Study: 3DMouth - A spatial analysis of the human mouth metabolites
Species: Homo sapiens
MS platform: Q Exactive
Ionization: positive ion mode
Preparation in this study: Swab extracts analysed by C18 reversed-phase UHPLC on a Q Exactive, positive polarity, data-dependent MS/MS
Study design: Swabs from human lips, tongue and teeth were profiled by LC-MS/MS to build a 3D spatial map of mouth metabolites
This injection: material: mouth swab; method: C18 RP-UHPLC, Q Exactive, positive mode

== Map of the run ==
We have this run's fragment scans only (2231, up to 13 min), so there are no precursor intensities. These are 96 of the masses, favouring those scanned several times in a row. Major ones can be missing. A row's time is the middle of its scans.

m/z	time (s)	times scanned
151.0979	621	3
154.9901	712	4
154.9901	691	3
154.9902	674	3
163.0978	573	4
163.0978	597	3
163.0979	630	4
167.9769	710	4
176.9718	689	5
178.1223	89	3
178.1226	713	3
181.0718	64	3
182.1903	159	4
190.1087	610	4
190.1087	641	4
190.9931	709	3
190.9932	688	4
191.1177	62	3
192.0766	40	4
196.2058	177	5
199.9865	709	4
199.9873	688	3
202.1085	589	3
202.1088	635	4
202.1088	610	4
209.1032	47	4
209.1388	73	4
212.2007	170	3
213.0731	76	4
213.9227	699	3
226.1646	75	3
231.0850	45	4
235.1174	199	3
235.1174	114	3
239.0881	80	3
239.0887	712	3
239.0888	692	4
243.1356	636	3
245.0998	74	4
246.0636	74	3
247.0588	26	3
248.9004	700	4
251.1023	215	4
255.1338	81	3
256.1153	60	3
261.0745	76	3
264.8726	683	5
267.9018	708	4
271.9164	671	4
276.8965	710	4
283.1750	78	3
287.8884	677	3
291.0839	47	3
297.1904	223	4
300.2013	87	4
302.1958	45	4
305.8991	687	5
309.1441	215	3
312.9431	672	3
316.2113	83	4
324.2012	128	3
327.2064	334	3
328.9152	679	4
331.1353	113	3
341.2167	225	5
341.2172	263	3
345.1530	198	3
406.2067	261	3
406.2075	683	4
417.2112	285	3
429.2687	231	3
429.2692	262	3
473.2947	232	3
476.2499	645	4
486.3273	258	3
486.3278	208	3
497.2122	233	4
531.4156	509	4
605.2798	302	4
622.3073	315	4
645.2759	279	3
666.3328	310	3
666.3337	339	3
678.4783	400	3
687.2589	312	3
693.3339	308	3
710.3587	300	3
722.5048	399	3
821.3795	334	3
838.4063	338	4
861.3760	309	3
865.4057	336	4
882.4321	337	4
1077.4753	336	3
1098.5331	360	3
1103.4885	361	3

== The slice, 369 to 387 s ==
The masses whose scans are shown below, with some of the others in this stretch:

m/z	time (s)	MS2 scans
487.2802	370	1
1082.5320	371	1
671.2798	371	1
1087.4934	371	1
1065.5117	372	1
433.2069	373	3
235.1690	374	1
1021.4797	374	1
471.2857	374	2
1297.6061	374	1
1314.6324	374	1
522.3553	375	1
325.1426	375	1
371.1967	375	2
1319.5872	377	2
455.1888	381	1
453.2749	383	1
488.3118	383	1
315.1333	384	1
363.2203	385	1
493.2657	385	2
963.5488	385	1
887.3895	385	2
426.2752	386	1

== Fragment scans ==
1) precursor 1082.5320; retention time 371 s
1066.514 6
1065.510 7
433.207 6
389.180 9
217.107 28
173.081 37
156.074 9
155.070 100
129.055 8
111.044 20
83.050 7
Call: Best ion formula, uncertain: C50H84NO24+. This ion alone may not settle the call. (p = 0.55).
Annotated peaks:
83.050 C5H7O+
111.044 C6H7O2+
129.055 C6H9O3+
217.107 C10H17O5+
389.180 C18H29O9+
433.207 C20H33O10+
1065.510 C50H81O24+ (NH3 lost)
1066.514 C49H80NO24+ (CH4 lost)

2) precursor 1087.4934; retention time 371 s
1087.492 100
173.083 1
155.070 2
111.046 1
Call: Best ion formula, uncertain: C50H80NaO24+. This ion alone may not settle the call. (p = 0.83)

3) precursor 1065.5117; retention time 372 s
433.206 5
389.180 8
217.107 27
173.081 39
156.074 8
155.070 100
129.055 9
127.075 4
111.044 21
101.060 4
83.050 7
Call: Best ion formula, uncertain: C50H81O24+. (p = 0.85).
Annotated peaks:
83.050 C5H7O+
101.060 C5H9O2+
111.044 C6H7O2+
127.075 C7H11O2+
129.055 C6H9O3+
217.107 C10H17O5+
389.180 C18H29O9+
433.206 C20H33O10+

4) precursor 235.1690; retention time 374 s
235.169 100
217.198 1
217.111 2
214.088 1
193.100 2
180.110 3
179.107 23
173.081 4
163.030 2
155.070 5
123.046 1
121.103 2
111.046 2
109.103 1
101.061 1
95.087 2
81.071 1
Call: Ion C15H23O2+, likely [M+H]+ of C15H22O2; structure open. (p = 0.79).
Annotated peaks:
81.071 C6H9+ (C9H14O2 lost)
101.061 C5H9O2+ (C10H14 lost)
109.103 C8H13+ (C7H10O2 lost)
121.103 C9H13+ (C6H10O2 lost)
179.107 C11H15O2+ (C4H8 lost)
235.169 precursor

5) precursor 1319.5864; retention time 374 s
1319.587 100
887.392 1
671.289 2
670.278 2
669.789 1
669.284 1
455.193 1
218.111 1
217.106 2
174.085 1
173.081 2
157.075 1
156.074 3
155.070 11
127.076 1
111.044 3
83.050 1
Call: Ion C60H96NaO30+, likely [2M+Na]+ of C30H48O15; structure open. (p = 0.85). Class: Carboxylic acids and derivatives. This ion alone may not settle the call.
Annotated peaks:
83.050 C5H7O+
111.044 C6H7O2+
127.076 C7H11O2+
1319.587 precursor

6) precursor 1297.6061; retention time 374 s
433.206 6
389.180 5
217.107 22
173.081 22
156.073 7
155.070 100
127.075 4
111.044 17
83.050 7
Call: Appears at about the same time as scan 5, and the two masses fit one molecule, C30H48O15, as [2M+Na]+ there and [2M+H]+ here. The ion is then C60H97O30+.
Annotated peaks:
83.050 C5H7O+
111.044 C6H7O2+
127.075 C7H11O2+
217.107 C10H17O5+
389.180 C18H29O9+
433.206 C20H33O10+

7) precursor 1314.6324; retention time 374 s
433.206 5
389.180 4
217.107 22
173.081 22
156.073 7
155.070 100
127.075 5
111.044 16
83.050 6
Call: Appears at about the same time as scan 5, and the two masses fit one molecule, C30H48O15, as [2M+Na]+ there and [2M+NH4]+ here. The ion is then C60H100NO30+.
Annotated peaks:
83.050 C5H7O+
111.044 C6H7O2+
127.075 C7H11O2+
217.107 C10H17O5+
389.180 C18H29O9+
433.206 C20H33O10+

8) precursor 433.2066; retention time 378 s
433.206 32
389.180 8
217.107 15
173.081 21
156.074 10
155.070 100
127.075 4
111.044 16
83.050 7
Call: Tentatively 1,4,7,14,17,20-hexaoxacyclohexacosane-8,13,21,26-tetrone, O=C1CCCCC(=O)OCCOCCOC(=O)CCCCC(=O)OCCOCCO1 (C20H32O10, [M+H]+). (p = 0.67). Class: Carboxylic acids and derivatives.
Annotated peaks:
83.050 C5H7O+
111.044 C6H7O2+
127.075 C7H11O2+
217.107 C10H17O5+
389.180 C18H29O9+ (C2H4O lost)
433.206 precursor
Candidates for C20H32O10 [M+H]+, with the chance of each:
1,4,7,14,17,20-hexaoxacyclohexacosane-8,13,21,26-tetrone, O=C1CCCCC(=O)OCCOCCOC(=O)CCCCC(=O)OCCOCCO1 (0.67)
other (0.33)

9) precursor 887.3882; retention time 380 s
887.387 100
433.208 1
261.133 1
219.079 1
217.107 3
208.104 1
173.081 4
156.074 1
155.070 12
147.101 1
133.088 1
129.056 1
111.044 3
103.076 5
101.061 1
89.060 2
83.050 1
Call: Ion C40H64NaO20+, likely [M+Na]+ of C40H64O20; structure open. This ion alone may not settle the call. (p = 0.85).
Annotated peaks:
83.050 C5H7O+
89.060 C4H9O2+
101.061 C5H9O2+
103.076 C5H11O2+
111.044 C6H7O2+
147.101 C7H15O3+
217.107 C10H17O5+
887.387 precursor

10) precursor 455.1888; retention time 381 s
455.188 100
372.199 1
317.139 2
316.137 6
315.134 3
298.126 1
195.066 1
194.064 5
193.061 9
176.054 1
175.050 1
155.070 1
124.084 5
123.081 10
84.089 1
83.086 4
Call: The ion is C20H32NaO10+. This ion alone may not settle the call.

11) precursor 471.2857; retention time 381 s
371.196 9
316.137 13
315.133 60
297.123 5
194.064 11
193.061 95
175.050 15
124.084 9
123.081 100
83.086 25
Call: Best ion formula, uncertain: C27H39N2O5+. (p = 0.52).
Annotated peaks:
83.086 C6H11+
123.081 C8H11O+
175.050 C9H7N2O2+
193.061 C9H9N2O3+
297.123 C17H17N2O3+ (C10H22O2 lost)
315.133 C17H19N2O4+ (C10H20O lost)
371.196 C21H27N2O4+ (C6H12O lost)

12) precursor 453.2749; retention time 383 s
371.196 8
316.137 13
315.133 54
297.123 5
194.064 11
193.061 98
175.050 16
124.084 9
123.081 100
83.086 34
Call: Best ion formula, uncertain: C27H37N2O4+. (p = 0.52).
Annotated peaks:
83.086 C6H11+
123.081 C8H11O+
175.050 C9H7N2O2+
193.061 C9H9N2O3+
297.123 C17H17N2O3+ (C10H20O lost)
315.133 C17H19N2O4+ (C10H18 lost)
371.196 C21H27N2O4+ (C6H10 lost)

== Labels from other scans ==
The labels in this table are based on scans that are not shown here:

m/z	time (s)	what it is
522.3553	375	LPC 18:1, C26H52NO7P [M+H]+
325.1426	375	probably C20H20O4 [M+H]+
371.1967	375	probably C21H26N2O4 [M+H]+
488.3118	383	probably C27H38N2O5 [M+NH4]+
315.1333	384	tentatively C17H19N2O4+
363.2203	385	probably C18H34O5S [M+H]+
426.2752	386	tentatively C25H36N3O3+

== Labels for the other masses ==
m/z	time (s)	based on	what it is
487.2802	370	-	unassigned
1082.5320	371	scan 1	tentatively C50H84NO24+
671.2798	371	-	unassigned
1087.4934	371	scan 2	tentatively C50H80NaO24+
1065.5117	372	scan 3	tentatively C50H81O24+
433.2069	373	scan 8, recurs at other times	tentatively 1,4,7,14,17,20-hexaoxacyclohexacosane-8,13,21,26-tetrone, C20H32O10 [M+H]+, usually a lab contaminant (perhaps background, or a peak's tail)
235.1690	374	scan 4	probably C15H22O2 [M+H]+
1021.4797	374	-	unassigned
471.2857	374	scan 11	tentatively C27H39N2O5+
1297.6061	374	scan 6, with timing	probably [2M+H]+ of the molecule that gives 1314.6324 (C30H48O15)
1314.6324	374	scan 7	probably C30H48O15 [2M+NH4]+
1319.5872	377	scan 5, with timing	probably [2M+Na]+ of the molecule that gives 1314.6324 (C30H48O15)
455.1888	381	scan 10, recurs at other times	probably C20H32NaO10+ (perhaps background, or a peak's tail)
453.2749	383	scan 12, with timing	probably [M+H-H2O]+ of the molecule that gives 488.3118 (C27H38N2O5)
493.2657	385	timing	probably [M+Na]+ of the molecule that gives 488.3118 (C27H38N2O5)
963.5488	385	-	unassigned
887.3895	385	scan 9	probably C40H64O20 [M+Na]+

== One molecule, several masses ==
- At 374 s, 3 masses probably come from one molecule, C30H48O15: 1314.6324 [2M+NH4]+, 1297.6061 [2M+H]+ and 1319.5872 [2M+Na]+.
- At 383 s, 3 masses probably come from one molecule, C27H38N2O5: 488.3118 [M+NH4]+, 493.2657 [M+Na]+ and 453.2749 [M+H-H2O]+.